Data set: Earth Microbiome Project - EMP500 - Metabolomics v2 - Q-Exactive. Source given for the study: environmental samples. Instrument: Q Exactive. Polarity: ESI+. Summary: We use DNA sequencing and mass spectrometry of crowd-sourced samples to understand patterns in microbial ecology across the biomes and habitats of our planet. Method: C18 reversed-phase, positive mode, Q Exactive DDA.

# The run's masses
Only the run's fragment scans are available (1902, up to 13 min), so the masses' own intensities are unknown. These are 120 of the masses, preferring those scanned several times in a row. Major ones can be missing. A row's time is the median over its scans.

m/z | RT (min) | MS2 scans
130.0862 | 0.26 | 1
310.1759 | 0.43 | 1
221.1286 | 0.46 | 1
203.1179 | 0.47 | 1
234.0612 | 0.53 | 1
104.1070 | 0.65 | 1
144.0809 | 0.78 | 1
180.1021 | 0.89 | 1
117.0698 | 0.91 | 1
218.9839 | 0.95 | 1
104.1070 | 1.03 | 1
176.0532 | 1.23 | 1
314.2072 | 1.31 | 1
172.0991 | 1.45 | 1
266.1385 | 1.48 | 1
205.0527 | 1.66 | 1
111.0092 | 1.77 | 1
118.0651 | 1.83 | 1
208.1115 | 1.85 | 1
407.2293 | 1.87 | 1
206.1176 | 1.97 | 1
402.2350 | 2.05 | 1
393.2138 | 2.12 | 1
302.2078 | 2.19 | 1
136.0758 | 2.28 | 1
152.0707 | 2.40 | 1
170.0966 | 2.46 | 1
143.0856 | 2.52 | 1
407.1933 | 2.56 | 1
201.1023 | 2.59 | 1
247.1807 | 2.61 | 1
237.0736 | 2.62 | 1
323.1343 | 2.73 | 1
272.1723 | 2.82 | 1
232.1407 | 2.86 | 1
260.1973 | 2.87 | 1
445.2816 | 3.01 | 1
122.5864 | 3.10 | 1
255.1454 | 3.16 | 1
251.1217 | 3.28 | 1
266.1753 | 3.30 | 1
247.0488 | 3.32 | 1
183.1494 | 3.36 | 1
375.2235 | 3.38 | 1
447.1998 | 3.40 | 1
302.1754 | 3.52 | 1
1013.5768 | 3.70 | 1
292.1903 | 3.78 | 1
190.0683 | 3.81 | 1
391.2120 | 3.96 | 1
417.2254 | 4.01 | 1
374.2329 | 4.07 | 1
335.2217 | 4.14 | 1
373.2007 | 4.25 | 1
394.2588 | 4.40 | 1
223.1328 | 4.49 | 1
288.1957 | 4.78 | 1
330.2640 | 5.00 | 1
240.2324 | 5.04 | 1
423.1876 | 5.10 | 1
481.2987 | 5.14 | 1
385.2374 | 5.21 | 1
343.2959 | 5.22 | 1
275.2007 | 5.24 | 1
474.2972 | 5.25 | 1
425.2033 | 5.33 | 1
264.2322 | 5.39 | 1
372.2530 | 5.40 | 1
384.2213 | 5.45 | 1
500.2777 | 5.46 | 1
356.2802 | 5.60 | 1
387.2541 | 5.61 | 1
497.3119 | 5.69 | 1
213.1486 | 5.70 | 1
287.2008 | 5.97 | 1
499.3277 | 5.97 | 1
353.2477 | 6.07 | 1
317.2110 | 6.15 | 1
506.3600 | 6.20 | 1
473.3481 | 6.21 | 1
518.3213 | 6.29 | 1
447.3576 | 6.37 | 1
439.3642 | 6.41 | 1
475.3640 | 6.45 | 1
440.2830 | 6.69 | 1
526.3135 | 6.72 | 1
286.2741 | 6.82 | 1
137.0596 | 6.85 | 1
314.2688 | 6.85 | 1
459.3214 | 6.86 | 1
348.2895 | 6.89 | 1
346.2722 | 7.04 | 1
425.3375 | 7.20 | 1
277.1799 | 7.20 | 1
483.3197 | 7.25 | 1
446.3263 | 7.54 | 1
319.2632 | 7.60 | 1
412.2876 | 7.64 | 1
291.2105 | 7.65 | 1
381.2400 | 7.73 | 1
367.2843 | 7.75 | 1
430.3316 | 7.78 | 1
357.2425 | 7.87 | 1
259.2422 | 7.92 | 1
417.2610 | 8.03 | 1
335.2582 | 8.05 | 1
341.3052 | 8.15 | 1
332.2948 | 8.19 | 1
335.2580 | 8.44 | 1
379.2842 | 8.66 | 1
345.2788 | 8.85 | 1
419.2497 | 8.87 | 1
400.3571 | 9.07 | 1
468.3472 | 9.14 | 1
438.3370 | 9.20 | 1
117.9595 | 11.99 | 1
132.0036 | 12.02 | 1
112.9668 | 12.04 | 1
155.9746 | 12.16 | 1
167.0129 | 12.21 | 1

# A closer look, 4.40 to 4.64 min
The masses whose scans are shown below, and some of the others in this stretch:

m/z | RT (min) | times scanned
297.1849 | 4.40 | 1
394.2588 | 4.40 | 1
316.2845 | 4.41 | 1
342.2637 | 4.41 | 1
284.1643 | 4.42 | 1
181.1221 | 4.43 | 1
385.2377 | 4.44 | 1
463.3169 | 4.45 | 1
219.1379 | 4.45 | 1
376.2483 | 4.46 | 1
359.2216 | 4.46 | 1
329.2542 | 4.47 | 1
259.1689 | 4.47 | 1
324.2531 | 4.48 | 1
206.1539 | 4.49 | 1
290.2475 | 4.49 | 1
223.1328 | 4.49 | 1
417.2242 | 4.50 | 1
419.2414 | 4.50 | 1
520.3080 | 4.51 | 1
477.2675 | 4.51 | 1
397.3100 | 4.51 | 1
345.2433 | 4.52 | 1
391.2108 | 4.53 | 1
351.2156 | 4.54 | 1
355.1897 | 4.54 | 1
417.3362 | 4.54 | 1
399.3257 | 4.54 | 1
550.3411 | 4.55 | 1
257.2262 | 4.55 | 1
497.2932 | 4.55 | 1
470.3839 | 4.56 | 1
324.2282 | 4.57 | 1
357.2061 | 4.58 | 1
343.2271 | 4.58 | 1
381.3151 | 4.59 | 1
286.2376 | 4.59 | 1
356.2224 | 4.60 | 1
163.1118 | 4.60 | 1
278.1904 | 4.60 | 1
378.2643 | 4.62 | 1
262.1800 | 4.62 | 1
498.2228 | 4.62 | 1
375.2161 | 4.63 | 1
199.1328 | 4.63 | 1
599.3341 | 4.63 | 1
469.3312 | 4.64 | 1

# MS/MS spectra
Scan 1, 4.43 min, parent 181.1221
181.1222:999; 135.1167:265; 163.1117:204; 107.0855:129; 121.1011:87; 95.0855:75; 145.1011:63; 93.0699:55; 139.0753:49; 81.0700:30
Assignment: Neutral formula C11H16O2 ([M+H]+); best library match Dihydroactinidiolide, SMILES CC1(C)CCCC2(C)OC(=O)C=C12.
Peak formulas, by exact mass:
181.1222: C11H17O2+ precursor
163.1117: C11H15O+ loss of H2O
145.1011: C11H13+ loss of 2 H2O
139.0753: C8H11O2+ loss of C3H6
135.1167: C10H15+ loss of CH2O2
121.1011: C9H13+ loss of C2H4O2
107.0855: C8H11+ loss of C3H6O2
95.0855: C7H11+ loss of C4H6O2
93.0699: C7H9+ loss of C4H8O2
81.0700: C6H9+

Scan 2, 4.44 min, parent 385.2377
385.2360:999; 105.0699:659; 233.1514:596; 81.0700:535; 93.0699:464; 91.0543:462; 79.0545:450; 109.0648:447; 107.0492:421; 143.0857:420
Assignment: Composition C24H33O4+; not identified further. Estimated probability 1.00.
Peak formulas, by exact mass:
385.2360: C24H33O4+ precursor
143.0857: C11H11+
109.0648: C7H9O+
107.0492: C7H7O+
105.0699: C8H9+
93.0699: C7H9+
91.0543: C7H7+
81.0700: C6H9+
79.0545: C6H7+

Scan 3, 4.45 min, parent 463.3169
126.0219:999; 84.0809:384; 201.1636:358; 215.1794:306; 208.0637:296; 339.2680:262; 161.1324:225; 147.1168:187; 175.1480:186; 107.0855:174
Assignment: Small ions: 161.1324 C12H17+, 147.1168 C11H15+, 107.0855 C8H11+, 84.0809 C5H10N+. Commonly read as 84.0809 (lysine or pipecolate immonium), though other structures fit.

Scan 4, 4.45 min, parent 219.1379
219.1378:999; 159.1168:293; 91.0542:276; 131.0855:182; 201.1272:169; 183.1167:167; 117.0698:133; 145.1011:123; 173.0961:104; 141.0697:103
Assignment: Composition C14H19O2+; not identified further. Estimated probability 1.00.
Peak formulas, by exact mass:
219.1378: C14H19O2+ precursor
201.1272: C14H17O+ loss of H2O
183.1167: C14H15+ loss of 2 H2O
173.0961: C12H13O+ loss of C2H6O
159.1168: C12H15+ loss of C2H4O2
145.1011: C11H13+ loss of C3H6O2
141.0697: C11H9+
131.0855: C10H11+ loss of C4H8O2
117.0698: C9H9+
91.0542: C7H7+

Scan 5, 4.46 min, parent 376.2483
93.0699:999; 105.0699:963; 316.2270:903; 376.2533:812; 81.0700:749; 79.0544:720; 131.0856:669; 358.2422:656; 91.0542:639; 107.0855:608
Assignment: Composition C22H34NO4+; not identified further. Estimated probability 0.99.
Peak formulas, by exact mass:
316.2270: C20H30NO2+ loss of C2H4O2
131.0856: C10H11+
107.0855: C8H11+
105.0699: C8H9+
93.0699: C7H9+
91.0542: C7H7+
81.0700: C6H9+
79.0544: C6H7+

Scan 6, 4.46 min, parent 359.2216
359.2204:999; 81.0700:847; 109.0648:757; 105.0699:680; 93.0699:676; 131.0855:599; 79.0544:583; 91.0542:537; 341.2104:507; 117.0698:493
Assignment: Likely formula C22H30O4 ([M+H]+, ion C22H31O4+). Estimated probability 0.90.
Possible structures for C22H30O4 [M+H]+ (probability):
0.19 Canrenoic acid, CC12CCC(=O)C=C1C=CC1C2CCC2(C)C1CCC2(O)CCC(=O)O
0.81 other
Peak formulas, by exact mass:
359.2204: C22H31O4+ precursor
341.2104: C22H29O3+ loss of H2O
131.0855: C10H11+
117.0698: C9H9+
109.0648: C7H9O+
105.0699: C8H9+
93.0699: C7H9+
91.0542: C7H7+
81.0700: C6H9+
79.0544: C6H7+

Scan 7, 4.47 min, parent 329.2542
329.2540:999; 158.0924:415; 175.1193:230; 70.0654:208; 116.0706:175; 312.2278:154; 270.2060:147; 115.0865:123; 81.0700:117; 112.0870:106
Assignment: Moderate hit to C10:0 N-Acyl Arginine, CCCCCCCCCC(=O)NC(CCCN=C(N)N)C(=O)O; C16H32N4O3 as [M+H]+. The formula is firmer than the structure.
Peak formulas, by exact mass:
329.2540: C16H33N4O3+ precursor
312.2278: C16H30N3O3+ loss of NH3
270.2060: C15H28NO3+ loss of CH5N3
175.1193: C6H15N4O2+
158.0924: C6H12N3O2+
116.0706: C5H10NO2+
115.0865: C5H11N2O+
112.0870: C5H10N3+
81.0700: C6H9+
70.0654: C4H8N+

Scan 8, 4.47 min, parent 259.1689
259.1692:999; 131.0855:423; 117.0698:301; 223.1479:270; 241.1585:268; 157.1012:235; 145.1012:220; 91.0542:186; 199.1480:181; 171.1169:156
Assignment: Composition C17H23O2+; not identified further. Estimated probability 1.00.
Peak formulas, by exact mass:
259.1692: C17H23O2+ precursor
241.1585: C17H21O+ loss of H2O
223.1479: C17H19+ loss of 2 H2O
199.1480: C15H19+ loss of C2H4O2
171.1169: C13H15+ loss of C4H8O2
157.1012: C12H13+
145.1012: C11H13+
131.0855: C10H11+
117.0698: C9H9+
91.0542: C7H7+

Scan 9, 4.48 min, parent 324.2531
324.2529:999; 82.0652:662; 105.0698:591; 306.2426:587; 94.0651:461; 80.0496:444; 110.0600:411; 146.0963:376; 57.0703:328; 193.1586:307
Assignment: Composition C19H34NO3+; not identified further. Estimated probability 0.99.
Peak formulas, by exact mass:
324.2529: C19H34NO3+ precursor
306.2426: C19H32NO2+ loss of H2O
193.1586: C13H21O+
146.0963: C10H12N+
110.0600: C6H8NO+
105.0698: C8H9+
94.0651: C6H8N+
82.0652: C5H8N+
80.0496: C5H6N+
57.0703: C4H9+

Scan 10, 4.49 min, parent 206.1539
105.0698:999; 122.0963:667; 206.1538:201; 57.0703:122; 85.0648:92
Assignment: Likely formula C13H19NO ([M+H]+, ion C13H20NO+). Estimated probability 1.00.
Possible structures for C13H19NO [M+H]+ (probability):
0.19 N-(2-phenylethyl)pentanamide, CCCCC(=O)NCCc1ccccc1
0.19 3-methyl-n-(2-phenylethyl)butanamide, CC(C)CC(=O)NCCc1ccccc1
0.03 2-Methylbutyric acid 2-phenylethylamide, CCC(C)C(=O)NCCc1ccccc1
0.59 other
Peak formulas, by exact mass:
206.1538: C13H20NO+ precursor
122.0963: C8H12N+ loss of C5H8O
105.0698: C8H9+
85.0648: C5H9O+
57.0703: C4H9+

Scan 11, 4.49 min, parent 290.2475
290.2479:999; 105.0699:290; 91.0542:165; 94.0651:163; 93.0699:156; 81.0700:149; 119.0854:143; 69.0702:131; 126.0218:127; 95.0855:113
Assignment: Composition C19H32NO+; not identified further. Estimated probability 0.99.
Peak formulas, by exact mass:
290.2479: C19H32NO+ precursor
119.0854: C9H11+
105.0699: C8H9+
95.0855: C7H11+
94.0651: C6H8N+
93.0699: C7H9+
91.0542: C7H7+
81.0700: C6H9+
69.0702: C5H9+

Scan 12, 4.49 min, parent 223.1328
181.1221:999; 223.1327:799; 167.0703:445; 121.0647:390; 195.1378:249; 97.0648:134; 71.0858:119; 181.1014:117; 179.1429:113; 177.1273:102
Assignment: Composition C13H19O3+; not identified further. Estimated probability 1.00.
Peak formulas, by exact mass:
223.1327: C13H19O3+ precursor
195.1378: C12H19O2+ loss of CO
181.1221: C11H17O2+ loss of C2H2O
179.1429: C12H19O+ loss of CO2
177.1273: C12H17O+ loss of CH2O2
167.0703: C9H11O3+ loss of C4H8
121.0647: C8H9O+
97.0648: C6H9O+
71.0858: C5H11+

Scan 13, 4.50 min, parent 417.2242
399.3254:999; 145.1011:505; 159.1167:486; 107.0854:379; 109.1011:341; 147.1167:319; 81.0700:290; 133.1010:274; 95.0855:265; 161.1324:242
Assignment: Likely formula C22H34O6 ([M+Na]+, ion C22H34NaO6+). A better scan would help confirm this. Estimated probability 0.72.
Possible structures for C22H34O6 [M+Na]+ (probability):
0.05 delta5-8-neurof, CCC=CCC=CCC=CCC1OC(C(O)C=CC(O)CCC(=O)O)CC1O
0.05 CCC=CCC=CCC(O)C=CC1OC(C(O)CC=CCCC(=O)O)CC1O
0.05 delta18-13-NeuroF, CCC(O)C=CC(O)C1CC(O)C(CC=CCC=CCC=CCCC(=O)O)O1
0.04 CCC(O)C=CC1OC(C(O)CC=CCC=CCC=CCCC(=O)O)CC1O
0.03 CCC1OC(C(O)C=CC(O)CC=CCC=CCC=CCCC(=O)O)CC1O
0.78 other
Peak formulas, by exact mass:
161.1324: C12H17+
159.1167: C12H15+
147.1167: C11H15+
145.1011: C11H13+
133.1010: C10H13+
109.1011: C8H13+
107.0854: C8H11+
95.0855: C7H11+
81.0700: C6H9+

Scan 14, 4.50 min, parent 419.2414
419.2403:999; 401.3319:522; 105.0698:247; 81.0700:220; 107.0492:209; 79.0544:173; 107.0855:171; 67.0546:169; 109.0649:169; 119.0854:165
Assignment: Small ions: 119.0854 C9H11+, 109.0649 C7H9O+, 107.0855 C8H11+, 107.0492 C7H7O+, 105.0698 C8H9+, 81.0700 C6H9+, 79.0544 C6H7+, 67.0546 C5H7+.

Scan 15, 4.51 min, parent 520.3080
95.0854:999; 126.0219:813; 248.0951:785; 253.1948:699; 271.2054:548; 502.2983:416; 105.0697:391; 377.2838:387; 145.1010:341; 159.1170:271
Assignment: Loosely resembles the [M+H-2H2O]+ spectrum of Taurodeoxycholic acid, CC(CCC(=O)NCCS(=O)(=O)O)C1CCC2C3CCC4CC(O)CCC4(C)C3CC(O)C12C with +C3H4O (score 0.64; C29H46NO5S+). Candidate ion formulas, none certain: C29H46NO5S+ 0.66. If C29H46NO5S+: fragments: 502.2983 C29H44NO4S+, 377.2838 C27H37O+, 271.2054 C19H27O+, 253.1948 C19H25+, 248.0951 C10H18NO4S+, 159.1170 C12H15+, 145.1010 C11H13+, 126.0219 C2H8NO3S+, 105.0697 C8H9+, 95.0854 C7H11+. Mass differences fit H2O to 502.2983.

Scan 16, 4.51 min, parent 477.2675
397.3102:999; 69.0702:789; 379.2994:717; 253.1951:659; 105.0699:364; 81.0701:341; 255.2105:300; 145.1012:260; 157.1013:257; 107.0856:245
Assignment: Mass differences fit SO3 to 397.3102. Small ions: 157.1013 C12H13+, 145.1012 C11H13+, 107.0856 C8H11+, 105.0699 C8H9+, 81.0701 C6H9+, 69.0702 C5H9+.

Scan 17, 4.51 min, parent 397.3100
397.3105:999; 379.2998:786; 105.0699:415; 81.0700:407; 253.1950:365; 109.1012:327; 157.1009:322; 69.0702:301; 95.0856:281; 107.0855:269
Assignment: Mass differences fit H2O to 379.2998. Small ions: 157.1009 C12H13+, 109.1012 C8H13+, 107.0855 C8H11+, 105.0699 C8H9+, 95.0856 C7H11+, 81.0700 C6H9+, 69.0702 C5H9+.

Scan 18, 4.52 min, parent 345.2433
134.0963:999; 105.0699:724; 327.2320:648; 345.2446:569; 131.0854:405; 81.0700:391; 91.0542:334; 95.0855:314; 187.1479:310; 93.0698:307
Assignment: Mass differences fit H2O to 327.2320. Small ions: 134.0963 C9H12N+, 131.0854 C10H11+, 105.0699 C8H9+, 95.0855 C7H11+, 93.0698 C7H9+, 91.0542 C7H7+, 81.0700 C6H9+. Commonly read as 91.0542 (benzyl or tropylium), though other structures fit.

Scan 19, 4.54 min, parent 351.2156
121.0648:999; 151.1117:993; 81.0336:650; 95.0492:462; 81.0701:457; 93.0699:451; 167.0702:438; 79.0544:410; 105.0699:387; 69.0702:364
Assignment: Small ions: 151.1117 C10H15O+, 121.0648 C8H9O+, 105.0699 C8H9+, 95.0492 C6H7O+, 93.0699 C7H9+, 81.0701 C6H9+, 81.0336 C5H5O+, 79.0544 C6H7+, 69.0702 C5H9+.

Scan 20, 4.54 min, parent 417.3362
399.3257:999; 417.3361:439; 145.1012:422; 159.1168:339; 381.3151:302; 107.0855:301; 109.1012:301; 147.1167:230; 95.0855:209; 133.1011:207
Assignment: Composition C27H45O3+; not identified further. Estimated probability 1.00.
Peak formulas, by exact mass:
417.3361: C27H45O3+ precursor
399.3257: C27H43O2+ loss of H2O
381.3151: C27H41O+ loss of 2 H2O
159.1168: C12H15+
147.1167: C11H15+
145.1012: C11H13+
133.1011: C10H13+
109.1012: C8H13+
107.0855: C8H11+
95.0855: C7H11+

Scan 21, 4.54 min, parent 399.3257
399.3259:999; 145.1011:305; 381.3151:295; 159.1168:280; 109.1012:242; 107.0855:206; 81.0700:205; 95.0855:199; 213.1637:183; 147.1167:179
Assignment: Composition C27H43O2+; not identified further. Estimated probability 1.00.
Peak formulas, by exact mass:
399.3259: C27H43O2+ precursor
381.3151: C27H41O+ loss of H2O
213.1637: C16H21+
159.1168: C12H15+
147.1167: C11H15+
145.1011: C11H13+
109.1012: C8H13+
107.0855: C8H11+
95.0855: C7H11+
81.0700: C6H9+

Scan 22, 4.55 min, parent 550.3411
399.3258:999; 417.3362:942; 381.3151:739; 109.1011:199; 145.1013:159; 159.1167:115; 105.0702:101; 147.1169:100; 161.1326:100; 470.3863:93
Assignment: Composition C27H52NO8S+; not identified further.

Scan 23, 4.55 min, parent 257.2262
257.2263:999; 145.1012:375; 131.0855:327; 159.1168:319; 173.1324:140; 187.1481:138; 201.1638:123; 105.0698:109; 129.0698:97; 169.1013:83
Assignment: Composition C19H29+; not identified further. Estimated probability 0.99.
Possible structures for C19H30O [M+H-H2O]+ (probability):
0.14 nonadeca-4,8,10,13,16-pentaen-7-ol, CCC=CCC=CCC=CC=CC(O)CC=CCCC
0.07 CCC=CCC(O)C=CC=CCC=CCC=CCCC (in silico)
0.79 other
Peak formulas, by exact mass:
257.2263: C19H29+ precursor
201.1638: C15H21+ loss of C4H8
187.1481: C14H19+ loss of C5H10
173.1324: C13H17+ loss of C6H12
159.1168: C12H15+ loss of C7H14
145.1012: C11H13+
131.0855: C10H11+
129.0698: C10H9+
105.0698: C8H9+

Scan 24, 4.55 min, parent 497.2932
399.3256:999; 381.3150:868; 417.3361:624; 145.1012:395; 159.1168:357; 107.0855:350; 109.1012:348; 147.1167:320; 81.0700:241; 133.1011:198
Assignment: Composition C27H45O6S+; not identified further. Estimated probability 1.00. Class: Steroids and steroid derivatives.
Peak formulas, by exact mass:
417.3361: C27H45O3+ loss of SO3
399.3256: C27H43O2+ loss of H2O4S
159.1168: C12H15+
147.1167: C11H15+
145.1012: C11H13+
133.1011: C10H13+
109.1012: C8H13+
107.0855: C8H11+
81.0700: C6H9+

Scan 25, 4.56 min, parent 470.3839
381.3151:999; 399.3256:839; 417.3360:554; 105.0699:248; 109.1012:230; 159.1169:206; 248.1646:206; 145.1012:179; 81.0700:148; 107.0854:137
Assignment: Composition C27H52NO5+; not identified further. Estimated probability 1.00.
Peak formulas, by exact mass:
417.3360: C27H45O3+ loss of 2 H2O + NH3
399.3256: C27H43O2+
381.3151: C27H41O+
248.1646: C15H22NO2+
159.1169: C12H15+
145.1012: C11H13+
109.1012: C8H13+
107.0854: C8H11+
105.0699: C8H9+
81.0700: C6H9+

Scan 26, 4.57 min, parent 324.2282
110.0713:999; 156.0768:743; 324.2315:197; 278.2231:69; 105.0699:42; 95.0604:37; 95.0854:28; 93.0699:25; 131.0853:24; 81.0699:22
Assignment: Likely formula C17H29N3O3 ([M+H]+, ion C17H30N3O3+). Estimated probability 0.92.
Peak formulas, by exact mass:
324.2315: C17H30N3O3+ precursor
278.2231: C16H28N3O+ loss of CH2O2
156.0768: C6H10N3O2+
110.0713: C5H8N3+
105.0699: C8H9+

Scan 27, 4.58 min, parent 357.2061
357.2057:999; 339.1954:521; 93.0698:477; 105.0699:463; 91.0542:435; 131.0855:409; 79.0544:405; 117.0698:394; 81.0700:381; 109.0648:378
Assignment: Composition C22H29O4+; not identified further. Estimated probability 1.00.
Peak formulas, by exact mass:
357.2057: C22H29O4+ precursor
339.1954: C22H27O3+ loss of H2O
131.0855: C10H11+
117.0698: C9H9+
109.0648: C7H9O+
105.0699: C8H9+
93.0698: C7H9+
91.0542: C7H7+
81.0700: C6H9+
79.0544: C6H7+

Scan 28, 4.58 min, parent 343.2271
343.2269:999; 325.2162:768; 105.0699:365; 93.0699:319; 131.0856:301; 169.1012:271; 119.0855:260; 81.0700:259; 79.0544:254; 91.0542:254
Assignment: Composition C22H31O3+; not identified further. Estimated probability 1.00.
Peak formulas, by exact mass:
343.2269: C22H31O3+ precursor
325.2162: C22H29O2+ loss of H2O
169.1012: C13H13+
131.0856: C10H11+
119.0855: C9H11+
105.0699: C8H9+
93.0699: C7H9+
91.0542: C7H7+
81.0700: C6H9+
79.0544: C6H7+

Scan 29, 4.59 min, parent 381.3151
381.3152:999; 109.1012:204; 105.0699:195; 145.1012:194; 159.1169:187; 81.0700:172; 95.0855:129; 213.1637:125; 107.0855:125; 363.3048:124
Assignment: The ion is best explained as C27H41O+.
Peak formulas, by exact mass:
381.3152: C27H41O+ precursor
363.3048: C27H39+ loss of H2O
213.1637: C16H21+
159.1169: C12H15+
145.1012: C11H13+
109.1012: C8H13+
107.0855: C8H11+
105.0699: C8H9+
95.0855: C7H11+
81.0700: C6H9+

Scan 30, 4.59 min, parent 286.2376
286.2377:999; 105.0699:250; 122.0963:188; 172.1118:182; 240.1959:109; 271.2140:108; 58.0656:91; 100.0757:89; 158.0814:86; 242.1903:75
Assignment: Ion formula probably C16H32NO3+. A better scan would help confirm this. Estimated probability 0.73.
Peak formulas, by exact mass:
286.2377: C16H32NO3+ precursor
240.1959: C14H26NO2+ loss of C2H6O
158.0814: C7H12NO3+
122.0963: C8H12N+
105.0699: C8H9+
100.0757: C5H10NO+
58.0656: C3H8N+

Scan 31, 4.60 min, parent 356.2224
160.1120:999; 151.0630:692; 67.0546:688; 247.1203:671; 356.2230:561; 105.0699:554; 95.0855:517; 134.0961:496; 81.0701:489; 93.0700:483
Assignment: Ion formula probably C22H30NO3+. Estimated probability 0.60.
Peak formulas, by exact mass:
356.2230: C22H30NO3+ precursor
247.1203: C14H17NO3+•
160.1120: C11H14N+
151.0630: C8H9NO2+•
134.0961: C9H12N+
105.0699: C8H9+
95.0855: C7H11+
93.0700: C7H9+
81.0701: C6H9+
67.0546: C5H7+

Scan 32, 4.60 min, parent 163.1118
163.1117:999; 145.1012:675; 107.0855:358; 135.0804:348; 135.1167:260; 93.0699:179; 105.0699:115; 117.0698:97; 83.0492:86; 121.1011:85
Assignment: Composition C11H15O+; not identified further. Estimated probability 1.00.
Peak formulas, by exact mass:
163.1117: C11H15O+ precursor
145.1012: C11H13+ loss of H2O
135.1167: C10H15+ loss of CO
135.0804: C9H11O+ loss of C2H4
121.1011: C9H13+ loss of C2H2O
117.0698: C9H9+ loss of C2H6O
107.0855: C8H11+ loss of C3H4O
105.0699: C8H9+ loss of C3H6O
93.0699: C7H9+ loss of C4H6O
83.0492: C5H7O+ loss of C6H8

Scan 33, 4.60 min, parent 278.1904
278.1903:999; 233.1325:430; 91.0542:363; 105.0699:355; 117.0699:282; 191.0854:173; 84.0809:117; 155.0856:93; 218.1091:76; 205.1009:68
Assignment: Putatively Amitriptyline (C20H23N, [M+H]+): CN(C)CCC=C1c2ccccc2CCc2ccccc21.
Peak formulas, by exact mass:
278.1903: C20H24N+ precursor
233.1325: C18H17+ loss of C2H7N
218.1091: C17H14+•
205.1009: C16H13+ loss of C4H11N
191.0854: C15H11+ loss of C5H13N
155.0856: C12H11+
117.0699: C9H9+
105.0699: C8H9+
91.0542: C7H7+ benzyl/tropylium
84.0809: C5H10N+

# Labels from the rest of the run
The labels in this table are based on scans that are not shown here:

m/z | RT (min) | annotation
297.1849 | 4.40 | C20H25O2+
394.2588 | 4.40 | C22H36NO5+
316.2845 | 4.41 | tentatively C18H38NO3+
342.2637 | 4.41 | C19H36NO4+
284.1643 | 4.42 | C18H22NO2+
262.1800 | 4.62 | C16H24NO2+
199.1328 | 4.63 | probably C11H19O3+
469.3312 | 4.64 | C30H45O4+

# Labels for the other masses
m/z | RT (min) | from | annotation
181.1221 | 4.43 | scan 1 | putatively Dihydroactinidiolide, C11H16O2 [M+H]+
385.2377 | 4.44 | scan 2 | C24H33O4+
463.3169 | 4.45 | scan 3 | no label
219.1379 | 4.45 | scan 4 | C14H19O2+
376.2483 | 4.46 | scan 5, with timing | probably [M+NH4]+ of the molecule that gives 359.2216 (C22H30O4)
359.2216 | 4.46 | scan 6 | probably C22H30O4 [M+H]+
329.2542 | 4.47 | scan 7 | tentatively C10:0 N-Acyl Arginine or an isomer, C16H32N4O3 [M+H]+
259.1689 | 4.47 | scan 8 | C17H23O2+
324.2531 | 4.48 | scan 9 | C19H34NO3+
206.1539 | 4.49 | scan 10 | probably C13H19NO [M+H]+
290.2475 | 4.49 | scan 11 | C19H32NO+
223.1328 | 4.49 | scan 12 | C13H19O3+
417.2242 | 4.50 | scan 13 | probably C22H34O6 [M+Na]+
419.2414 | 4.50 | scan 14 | no label
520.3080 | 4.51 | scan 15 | no label
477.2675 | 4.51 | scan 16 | no label
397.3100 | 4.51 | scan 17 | no label
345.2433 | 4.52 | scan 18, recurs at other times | no label (perhaps background, or a peak's tail)
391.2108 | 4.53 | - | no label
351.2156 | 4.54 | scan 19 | no label
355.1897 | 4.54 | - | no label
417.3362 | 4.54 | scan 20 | C27H45O3+
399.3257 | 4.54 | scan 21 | C27H43O2+
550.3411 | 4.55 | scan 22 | probably C27H52NO8S+
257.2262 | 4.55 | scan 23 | C19H29+
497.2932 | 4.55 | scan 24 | C27H45O6S+
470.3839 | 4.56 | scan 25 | C27H52NO5+
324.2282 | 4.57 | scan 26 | probably C17H29N3O3 [M+H]+
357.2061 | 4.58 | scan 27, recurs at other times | C22H29O4+ (perhaps background, or a peak's tail)
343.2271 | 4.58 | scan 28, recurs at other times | C22H31O3+ (perhaps background, or a peak's tail)
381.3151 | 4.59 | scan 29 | C27H41O+
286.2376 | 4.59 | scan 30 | tentatively C16H32NO3+
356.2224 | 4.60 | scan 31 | tentatively C22H30NO3+
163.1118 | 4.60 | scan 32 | C11H15O+
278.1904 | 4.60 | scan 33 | putatively Amitriptyline, C20H23N [M+H]+
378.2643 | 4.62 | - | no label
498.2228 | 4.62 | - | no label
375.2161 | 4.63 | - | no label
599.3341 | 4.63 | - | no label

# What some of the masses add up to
- At 4.46 min, 2 masses probably come from one molecule, C22H30O4: 359.2216 [M+H]+ and 376.2483 [M+NH4]+.